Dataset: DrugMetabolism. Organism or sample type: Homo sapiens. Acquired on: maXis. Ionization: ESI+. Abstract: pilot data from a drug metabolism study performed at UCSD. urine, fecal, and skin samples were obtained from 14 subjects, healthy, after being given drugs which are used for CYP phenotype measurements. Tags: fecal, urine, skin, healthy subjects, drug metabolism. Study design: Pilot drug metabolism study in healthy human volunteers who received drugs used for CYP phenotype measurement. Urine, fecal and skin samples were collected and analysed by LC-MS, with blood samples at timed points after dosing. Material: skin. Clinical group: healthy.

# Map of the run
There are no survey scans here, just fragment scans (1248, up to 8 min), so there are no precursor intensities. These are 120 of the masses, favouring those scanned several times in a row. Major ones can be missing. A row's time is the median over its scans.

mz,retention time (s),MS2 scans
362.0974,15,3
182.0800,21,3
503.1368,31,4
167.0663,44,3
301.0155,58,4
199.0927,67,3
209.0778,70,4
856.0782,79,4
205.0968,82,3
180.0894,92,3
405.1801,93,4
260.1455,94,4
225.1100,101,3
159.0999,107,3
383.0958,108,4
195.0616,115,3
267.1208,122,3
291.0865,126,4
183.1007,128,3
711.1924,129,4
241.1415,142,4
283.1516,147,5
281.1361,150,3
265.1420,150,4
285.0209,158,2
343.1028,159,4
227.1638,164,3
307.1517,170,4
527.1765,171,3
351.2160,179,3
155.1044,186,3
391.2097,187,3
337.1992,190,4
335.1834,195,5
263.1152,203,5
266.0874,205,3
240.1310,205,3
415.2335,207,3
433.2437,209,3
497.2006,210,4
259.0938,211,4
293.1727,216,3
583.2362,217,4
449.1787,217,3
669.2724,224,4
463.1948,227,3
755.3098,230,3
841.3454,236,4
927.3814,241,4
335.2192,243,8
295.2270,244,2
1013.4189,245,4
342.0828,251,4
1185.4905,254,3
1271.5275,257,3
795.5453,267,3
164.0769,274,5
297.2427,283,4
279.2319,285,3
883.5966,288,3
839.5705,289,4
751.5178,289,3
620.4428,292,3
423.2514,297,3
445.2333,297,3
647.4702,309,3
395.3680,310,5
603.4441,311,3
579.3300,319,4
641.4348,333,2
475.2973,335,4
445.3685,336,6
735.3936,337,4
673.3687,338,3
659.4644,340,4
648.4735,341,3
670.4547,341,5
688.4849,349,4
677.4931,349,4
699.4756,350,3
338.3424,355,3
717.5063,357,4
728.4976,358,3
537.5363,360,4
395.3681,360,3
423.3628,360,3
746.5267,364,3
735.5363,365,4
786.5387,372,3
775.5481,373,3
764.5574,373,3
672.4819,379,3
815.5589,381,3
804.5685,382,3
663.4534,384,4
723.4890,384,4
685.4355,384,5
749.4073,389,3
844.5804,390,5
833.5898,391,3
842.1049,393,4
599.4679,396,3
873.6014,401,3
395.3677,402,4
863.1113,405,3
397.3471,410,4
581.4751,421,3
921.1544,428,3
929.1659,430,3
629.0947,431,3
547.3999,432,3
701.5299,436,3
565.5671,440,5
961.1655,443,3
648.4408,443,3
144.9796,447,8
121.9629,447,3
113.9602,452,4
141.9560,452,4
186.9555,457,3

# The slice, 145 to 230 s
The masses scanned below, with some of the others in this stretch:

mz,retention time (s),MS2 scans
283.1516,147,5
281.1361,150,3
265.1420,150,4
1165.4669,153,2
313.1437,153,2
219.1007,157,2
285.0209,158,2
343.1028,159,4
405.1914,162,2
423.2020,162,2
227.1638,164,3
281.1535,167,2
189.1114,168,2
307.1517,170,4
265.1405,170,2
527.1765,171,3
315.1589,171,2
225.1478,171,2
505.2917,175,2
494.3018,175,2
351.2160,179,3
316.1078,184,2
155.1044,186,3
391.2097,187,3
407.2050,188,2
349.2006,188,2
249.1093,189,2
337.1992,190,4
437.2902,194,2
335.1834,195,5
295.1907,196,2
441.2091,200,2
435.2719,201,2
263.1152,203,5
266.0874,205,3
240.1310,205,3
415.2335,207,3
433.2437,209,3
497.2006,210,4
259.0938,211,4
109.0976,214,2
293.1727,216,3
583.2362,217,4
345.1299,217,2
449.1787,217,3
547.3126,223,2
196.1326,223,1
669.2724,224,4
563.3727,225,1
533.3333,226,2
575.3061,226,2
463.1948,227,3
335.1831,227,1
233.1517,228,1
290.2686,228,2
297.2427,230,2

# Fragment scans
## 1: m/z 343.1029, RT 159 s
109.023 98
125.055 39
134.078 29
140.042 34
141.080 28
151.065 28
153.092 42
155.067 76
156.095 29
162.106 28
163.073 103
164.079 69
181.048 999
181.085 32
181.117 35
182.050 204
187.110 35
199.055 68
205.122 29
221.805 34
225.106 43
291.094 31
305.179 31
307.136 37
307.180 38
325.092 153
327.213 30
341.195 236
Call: Composition C15H19O9+; not identified further. A better scan would help confirm this. Estimated probability 0.95.
Chance of each structure for C15H20O10 [M+H-H2O]+:
- COc1cc(C(=O)OCC2OC(O)C(O)C(O)C2O)cc(OC)c1O, p=0.27
- Benzoic acid + 1O, 2MeO, O-Hex, COc1cc(C(=O)OC2OC(CO)C(O)C(O)C2O)cc(OC)c1O, p=0.06
- something else, p=0.67
Peaks:
- 325.092 C15H17O8+ loss of H2O
- 181.048 C9H9O4+ loss of C6H10O5
- 163.073 C10H11O2+ loss of C5H8O7
- 153.092 C9H13O2+ loss of C6H6O7

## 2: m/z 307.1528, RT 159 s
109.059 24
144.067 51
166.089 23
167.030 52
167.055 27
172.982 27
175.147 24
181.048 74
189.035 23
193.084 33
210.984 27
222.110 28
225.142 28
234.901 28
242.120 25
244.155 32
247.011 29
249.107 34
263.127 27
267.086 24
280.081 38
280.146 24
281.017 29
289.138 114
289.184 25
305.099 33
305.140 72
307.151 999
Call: Ion formula probably C17H23O5+. A better scan would help confirm this.

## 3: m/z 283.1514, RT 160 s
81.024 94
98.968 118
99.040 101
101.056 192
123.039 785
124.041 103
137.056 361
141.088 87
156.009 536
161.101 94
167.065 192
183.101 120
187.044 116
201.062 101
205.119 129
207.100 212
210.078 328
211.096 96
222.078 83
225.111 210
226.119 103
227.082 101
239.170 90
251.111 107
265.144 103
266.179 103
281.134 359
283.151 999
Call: Ion formula probably C15H23O5+. A better scan would help confirm this. Some main peaks are unassigned, so the spectrum may be mixed.

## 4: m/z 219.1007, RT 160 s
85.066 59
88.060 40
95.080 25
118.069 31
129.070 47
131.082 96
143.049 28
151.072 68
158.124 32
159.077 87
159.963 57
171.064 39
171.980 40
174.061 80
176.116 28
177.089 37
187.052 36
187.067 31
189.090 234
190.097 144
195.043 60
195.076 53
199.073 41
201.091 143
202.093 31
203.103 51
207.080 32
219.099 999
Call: Ion formula probably C13H15O3+.

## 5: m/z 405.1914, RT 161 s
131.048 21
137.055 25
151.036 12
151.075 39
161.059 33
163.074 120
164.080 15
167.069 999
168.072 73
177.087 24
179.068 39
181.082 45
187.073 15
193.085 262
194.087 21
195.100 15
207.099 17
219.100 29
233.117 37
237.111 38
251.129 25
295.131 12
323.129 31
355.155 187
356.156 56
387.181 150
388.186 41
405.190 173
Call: Ion C22H29O7+, likely [M+H]+ of C22H28O7; structure open. Estimated probability 0.85.
Chance of each structure:
- 5,5'-Dimethoxysecoisolariciresinol, COc1cc(CC(CO)C(CO)Cc2cc(OC)c(O)c(OC)c2)cc(OC)c1O as [M+H-H2O]+, p=0.08
- COc1cc(CC2COCC2Cc2cc(OC)c(O)c(OC)c2)cc(OC)c1O as [M+H]+ (in silico), p=0.07
- COc1cc(CCC(=O)CC(O)CCc2cc(OC)c(O)c(OC)c2)ccc1O as [M+H]+, p=0.04
- COc1cc(CCC2CC(O)CC(c3cc(OC)c(O)c(OC)c3)O2)ccc1O as [M+H]+, p=0.04
- something else, p=0.77
Peaks:
- 405.190 precursor
- 387.181 C22H27O6+ loss of H2O
- 355.155 C21H23O5+
- 193.085 C11H13O3+
- 167.069 C9H11O3+
- 163.074 C10H11O2+

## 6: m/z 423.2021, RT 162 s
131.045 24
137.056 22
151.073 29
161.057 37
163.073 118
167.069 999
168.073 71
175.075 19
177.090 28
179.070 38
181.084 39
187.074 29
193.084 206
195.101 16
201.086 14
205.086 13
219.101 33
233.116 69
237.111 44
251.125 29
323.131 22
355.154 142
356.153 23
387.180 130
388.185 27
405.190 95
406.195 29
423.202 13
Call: [M+H]+ of C22H30O8; best candidate, uncertain: 5,5'-Dimethoxysecoisolariciresinol, COc1cc(CC(CO)C(CO)Cc2cc(OC)c(O)c(OC)c2)cc(OC)c1O. Estimated probability 0.58.
Chance of each structure for C22H30O8 [M+H]+:
- 5,5'-Dimethoxysecoisolariciresinol, COc1cc(CC(CO)C(CO)Cc2cc(OC)c(O)c(OC)c2)cc(OC)c1O, p=0.58
- something else, p=0.42
Peaks:
- 423.202 precursor
- 405.190 C22H29O7+ loss of H2O
- 387.180 C22H27O6+ loss of 2 H2O
- 355.154 C21H23O5+
- 237.111 C13H17O4+ loss of C9H14O4
- 233.116 C14H17O3+ loss of C8H14O5
- 193.084 C11H13O3+
- 167.069 C9H11O3+
- 163.073 C10H11O2+

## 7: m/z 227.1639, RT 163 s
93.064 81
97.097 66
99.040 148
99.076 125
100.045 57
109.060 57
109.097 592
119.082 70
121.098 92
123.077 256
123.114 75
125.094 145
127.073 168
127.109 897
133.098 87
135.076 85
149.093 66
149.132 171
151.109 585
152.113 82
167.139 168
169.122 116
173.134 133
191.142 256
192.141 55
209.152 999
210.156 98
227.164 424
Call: Ion C13H23O3+, likely [M+H]+ of C13H22O3; structure open. A better scan would help confirm this. Estimated probability 0.90.
Peaks:
- 227.164 precursor
- 209.152 C13H21O2+ loss of H2O
- 191.142 C13H19O+ loss of 2 H2O
- 169.122 C10H17O2+ loss of C3H6O
- 151.109 C10H15O+ loss of C3H8O2
- 149.132 C11H17+ loss of C2H6O3
- 127.073 C7H11O2+ loss of C6H12O
- 125.094 C8H13O+ loss of C5H10O2

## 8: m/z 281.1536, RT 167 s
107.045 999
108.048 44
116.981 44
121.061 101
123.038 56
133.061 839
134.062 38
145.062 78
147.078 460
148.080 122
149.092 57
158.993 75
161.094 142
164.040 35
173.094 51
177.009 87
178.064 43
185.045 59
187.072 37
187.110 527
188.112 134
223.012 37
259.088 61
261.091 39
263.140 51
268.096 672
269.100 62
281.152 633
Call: Ion formula probably C19H21O2+. Another ion of the same compound would help confirm this. Some main peaks are unassigned, so the spectrum may be mixed.

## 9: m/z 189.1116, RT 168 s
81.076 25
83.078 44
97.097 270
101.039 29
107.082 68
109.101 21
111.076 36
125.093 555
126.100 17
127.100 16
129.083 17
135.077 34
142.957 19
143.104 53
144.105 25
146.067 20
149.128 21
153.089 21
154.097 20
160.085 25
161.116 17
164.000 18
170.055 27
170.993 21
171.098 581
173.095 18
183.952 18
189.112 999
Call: Composition C9H17O4+; not identified further. A better scan would help confirm this.

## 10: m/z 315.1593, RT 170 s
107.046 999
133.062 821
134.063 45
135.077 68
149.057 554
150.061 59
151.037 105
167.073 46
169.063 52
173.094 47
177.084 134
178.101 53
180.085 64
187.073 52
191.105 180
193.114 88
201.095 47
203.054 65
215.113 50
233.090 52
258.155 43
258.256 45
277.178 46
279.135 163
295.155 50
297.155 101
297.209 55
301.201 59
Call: Ion C19H23O4+, likely [M+H]+ of C19H22O4; structure open. Some main peaks are unassigned, so the spectrum may be mixed.

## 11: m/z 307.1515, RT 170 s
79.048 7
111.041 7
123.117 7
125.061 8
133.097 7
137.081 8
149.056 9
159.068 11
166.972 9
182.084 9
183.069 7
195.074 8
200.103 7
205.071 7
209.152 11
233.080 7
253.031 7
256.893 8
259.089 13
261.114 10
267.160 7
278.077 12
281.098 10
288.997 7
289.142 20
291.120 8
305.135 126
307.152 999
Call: Ion formula probably C15H24NaO5+. A better scan would help confirm this.

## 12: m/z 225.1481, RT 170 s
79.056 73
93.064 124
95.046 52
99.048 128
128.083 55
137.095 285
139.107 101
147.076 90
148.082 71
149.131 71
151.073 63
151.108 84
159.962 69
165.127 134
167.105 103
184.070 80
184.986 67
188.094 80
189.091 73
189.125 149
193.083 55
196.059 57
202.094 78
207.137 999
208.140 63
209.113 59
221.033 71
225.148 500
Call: Ion C13H21O3+, likely [M+H]+ of C13H20O3; structure open. Estimated probability 0.71.
Chance of each structure for C13H20O3 [M+H]+:
- Annuionone A, CC(=O)CCC1C2(C)COC1(C)CC(=O)C2, p=0.10
- 2-acetyl-3-hydroxy-5-pentylcyclohex-2-en-1-one, CCCCCC1CC(=O)C(C(C)=O)=C(O)C1, p=0.03
- something else, p=0.87
Peaks:
- 225.148 precursor
- 207.137 C13H19O2+ loss of H2O
- 189.125 C13H17O+ loss of 2 H2O
- 167.105 C10H15O2+ loss of C3H6O
- 165.127 C11H17O+ loss of C2H4O2
- 151.073 C9H11O2+ loss of C4H10O
- 149.131 C11H17+ loss of C2H4O3
- 137.095 C9H13O+ loss of C4H8O2

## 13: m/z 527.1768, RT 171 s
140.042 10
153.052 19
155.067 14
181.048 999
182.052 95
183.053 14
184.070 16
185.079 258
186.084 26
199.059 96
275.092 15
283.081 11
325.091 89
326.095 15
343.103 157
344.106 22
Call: Tentatively COc1cc(C(=O)OCC2OC(Oc3cc(OC)c(OC)c(OC)c3)C(O)C(O)C2O)cc(OC)c1O or a related isomer (C24H30O13, [M+H]+). Estimated probability 0.53. Class: Tannins.
Chance of each structure for C24H30O13 [M+H]+:
- COc1cc(C(=O)OCC2OC(Oc3cc(OC)c(OC)c(OC)c3)C(O)C(O)C2O)cc(OC)c1O, p=0.12
- COc1cc(OC)c(OC2OC(COC(=O)c3cc(OC)c(O)c(OC)c3)C(O)C(O)C2O)c(OC)c1 (in silico), p=0.04
- something else, p=0.84
Peaks:
- 343.103 C15H19O9+ loss of C9H12O4
- 325.091 C15H17O8+
- 199.059 C9H11O5+
- 185.079 C9H13O4+
- 181.048 C9H9O4+

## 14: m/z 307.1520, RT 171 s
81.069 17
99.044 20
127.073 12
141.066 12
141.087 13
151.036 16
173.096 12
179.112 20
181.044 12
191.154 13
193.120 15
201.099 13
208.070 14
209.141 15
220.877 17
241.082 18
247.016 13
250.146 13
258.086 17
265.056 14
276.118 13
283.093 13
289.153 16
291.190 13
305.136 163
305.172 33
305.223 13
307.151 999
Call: Ion formula probably C15H24NaO5+. A better scan would help confirm this.

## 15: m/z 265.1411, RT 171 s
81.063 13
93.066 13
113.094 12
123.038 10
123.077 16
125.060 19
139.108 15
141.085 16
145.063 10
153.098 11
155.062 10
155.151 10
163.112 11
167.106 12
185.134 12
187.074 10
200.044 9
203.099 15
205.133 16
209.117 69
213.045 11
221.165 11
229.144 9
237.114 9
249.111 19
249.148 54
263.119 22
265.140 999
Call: Composition C15H21O4+; not identified further. A better scan would help confirm this.

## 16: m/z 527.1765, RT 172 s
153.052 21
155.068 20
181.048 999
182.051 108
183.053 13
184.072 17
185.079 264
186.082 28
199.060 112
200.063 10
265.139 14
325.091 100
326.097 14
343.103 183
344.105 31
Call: Tentatively COc1cc(C(=O)OCC2OC(Oc3cc(OC)c(OC)c(OC)c3)C(O)C(O)C2O)cc(OC)c1O or a related isomer (C24H30O13, [M+H]+). Estimated probability 0.53.
Chance of each structure for C24H30O13 [M+H]+:
- COc1cc(C(=O)OCC2OC(Oc3cc(OC)c(OC)c(OC)c3)C(O)C(O)C2O)cc(OC)c1O, p=0.12
- COc1cc(OC)c(OC2OC(COC(=O)c3cc(OC)c(O)c(OC)c3)C(O)C(O)C2O)c(OC)c1 (in silico), p=0.04
- something else, p=0.84
Peaks:
- 343.103 C15H19O9+ loss of C9H12O4
- 325.091 C15H17O8+
- 199.060 C9H11O5+
- 185.079 C9H13O4+
- 181.048 C9H9O4+

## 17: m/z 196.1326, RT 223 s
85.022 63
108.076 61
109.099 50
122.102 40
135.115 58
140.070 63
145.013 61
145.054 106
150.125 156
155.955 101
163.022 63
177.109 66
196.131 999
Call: Ion formula probably C11H18NO2+.

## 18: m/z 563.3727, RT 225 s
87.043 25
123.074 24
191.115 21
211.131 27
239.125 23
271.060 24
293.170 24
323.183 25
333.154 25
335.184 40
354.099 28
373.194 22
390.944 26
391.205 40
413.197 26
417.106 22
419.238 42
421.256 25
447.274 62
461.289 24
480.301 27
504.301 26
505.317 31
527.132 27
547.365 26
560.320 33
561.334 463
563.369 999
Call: Ion formula probably C27H56NaO10+. Another ion of the same compound would help confirm this.

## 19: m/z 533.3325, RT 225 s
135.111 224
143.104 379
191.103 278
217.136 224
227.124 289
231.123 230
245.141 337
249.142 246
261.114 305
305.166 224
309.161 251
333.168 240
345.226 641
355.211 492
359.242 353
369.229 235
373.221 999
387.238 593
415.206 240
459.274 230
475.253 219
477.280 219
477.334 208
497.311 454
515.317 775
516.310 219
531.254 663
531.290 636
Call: Ion formula probably C27H49O10+. A better scan would help confirm this.

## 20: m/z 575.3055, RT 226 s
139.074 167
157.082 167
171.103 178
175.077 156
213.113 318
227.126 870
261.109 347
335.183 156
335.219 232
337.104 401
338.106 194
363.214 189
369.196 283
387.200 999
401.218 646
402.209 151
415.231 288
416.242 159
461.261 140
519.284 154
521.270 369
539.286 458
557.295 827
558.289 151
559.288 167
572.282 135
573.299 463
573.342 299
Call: Ion formula probably C28H47O12+. Estimated probability 0.59.
Peaks:
- 557.295 C28H45O11+ loss of H2O
- 539.286 C28H43O10+ loss of 2 H2O
- 521.270 C28H41O9+ loss of 3 H2O
- 461.261 C19H41O12+ loss of C9H6
- 415.231 C21H35O8+ loss of C7H12O4
- 401.218 C20H33O8+ loss of C8H14O4
- 387.200 C19H31O8+ loss of C9H16O4
- 363.214 C21H31O5+
- 335.219 C20H31O4+
- 335.183 C19H27O5+
- 261.109 C15H17O4+
- 227.126 C12H19O4+
- 213.113 C11H17O4+
- 139.074 C8H11O2+

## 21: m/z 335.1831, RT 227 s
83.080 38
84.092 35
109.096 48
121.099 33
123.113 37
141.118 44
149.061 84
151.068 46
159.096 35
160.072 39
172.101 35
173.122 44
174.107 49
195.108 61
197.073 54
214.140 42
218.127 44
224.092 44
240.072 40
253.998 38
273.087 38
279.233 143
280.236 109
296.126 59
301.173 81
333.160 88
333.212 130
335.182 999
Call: Ion formula probably C19H27O5+. This spectrum alone may not be enough to confirm it.

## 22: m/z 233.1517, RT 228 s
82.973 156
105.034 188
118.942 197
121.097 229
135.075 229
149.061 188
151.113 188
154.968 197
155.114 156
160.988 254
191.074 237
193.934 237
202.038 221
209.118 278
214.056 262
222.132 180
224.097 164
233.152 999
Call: Ion formula probably C13H22NaO2+. Another ion of the same compound would help confirm this.

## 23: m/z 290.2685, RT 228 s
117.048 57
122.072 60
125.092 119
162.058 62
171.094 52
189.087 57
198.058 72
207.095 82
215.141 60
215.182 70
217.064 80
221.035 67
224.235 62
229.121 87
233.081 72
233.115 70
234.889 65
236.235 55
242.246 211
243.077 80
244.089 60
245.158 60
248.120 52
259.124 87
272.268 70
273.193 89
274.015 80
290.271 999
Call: Ion formula probably C16H36NO3+.

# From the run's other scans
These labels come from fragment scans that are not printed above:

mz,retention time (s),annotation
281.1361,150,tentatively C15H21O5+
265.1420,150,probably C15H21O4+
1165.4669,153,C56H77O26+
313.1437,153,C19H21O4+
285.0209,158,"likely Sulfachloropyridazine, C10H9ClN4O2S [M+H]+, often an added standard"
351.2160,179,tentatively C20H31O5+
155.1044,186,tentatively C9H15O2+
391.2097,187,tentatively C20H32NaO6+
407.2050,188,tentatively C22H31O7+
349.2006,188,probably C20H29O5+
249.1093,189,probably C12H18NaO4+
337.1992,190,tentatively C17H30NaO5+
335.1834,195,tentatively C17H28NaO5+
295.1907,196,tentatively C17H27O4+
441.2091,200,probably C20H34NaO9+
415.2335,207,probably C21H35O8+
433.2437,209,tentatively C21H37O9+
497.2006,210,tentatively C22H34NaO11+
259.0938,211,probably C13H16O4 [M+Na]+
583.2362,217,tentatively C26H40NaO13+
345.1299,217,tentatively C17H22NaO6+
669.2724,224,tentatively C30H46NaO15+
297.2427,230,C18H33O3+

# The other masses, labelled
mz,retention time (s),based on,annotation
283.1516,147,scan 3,tentatively C15H23O5+ (the spectrum may be mixed)
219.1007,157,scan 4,tentatively C13H15O3+
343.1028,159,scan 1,probably C15H19O9+
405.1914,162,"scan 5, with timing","probably [M+H-H2O]+ of the molecule that gives 423.2020 (tentatively 5,5'-Dimethoxysecoisolariciresinol)"
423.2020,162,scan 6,"tentatively 5,5'-Dimethoxysecoisolariciresinol, C22H30O8 [M+H]+"
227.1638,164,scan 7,probably C13H22O3 [M+H]+
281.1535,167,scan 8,tentatively C19H21O2+ (the spectrum may be mixed)
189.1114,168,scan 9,probably C9H17O4+
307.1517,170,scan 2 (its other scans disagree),tentatively C17H23O5+
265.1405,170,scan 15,probably C15H21O4+
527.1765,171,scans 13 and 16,"tentatively COc1cc(C(=O)OCC2OC(Oc3cc(OC)c(OC)c(OC)c3)C(O)C(O)C2O)cc(OC)c1O or an isomer, C24H30O13 [M+H]+"
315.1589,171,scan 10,probably C19H22O4 [M+H]+ (the spectrum may be mixed)
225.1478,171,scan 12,probably C13H20O3 [M+H]+
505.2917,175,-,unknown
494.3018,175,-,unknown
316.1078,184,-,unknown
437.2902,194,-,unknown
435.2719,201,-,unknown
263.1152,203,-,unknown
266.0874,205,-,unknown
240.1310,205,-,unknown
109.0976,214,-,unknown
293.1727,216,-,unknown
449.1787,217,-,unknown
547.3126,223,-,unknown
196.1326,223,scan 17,tentatively C11H18NO2+
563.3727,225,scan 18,tentatively C27H56NaO10+
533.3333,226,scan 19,tentatively C27H49O10+
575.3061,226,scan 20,tentatively C28H47O12+
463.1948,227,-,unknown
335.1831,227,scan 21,tentatively C19H27O5+
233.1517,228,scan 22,tentatively C13H22NaO2+
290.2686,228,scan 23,tentatively C16H36NO3+

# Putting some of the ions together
- At 162 s, 2 masses probably come from one molecule, tentatively 5,5'-Dimethoxysecoisolariciresinol (C22H30O8): 423.2020 [M+H]+ and 405.1914 [M+H-H2O]+.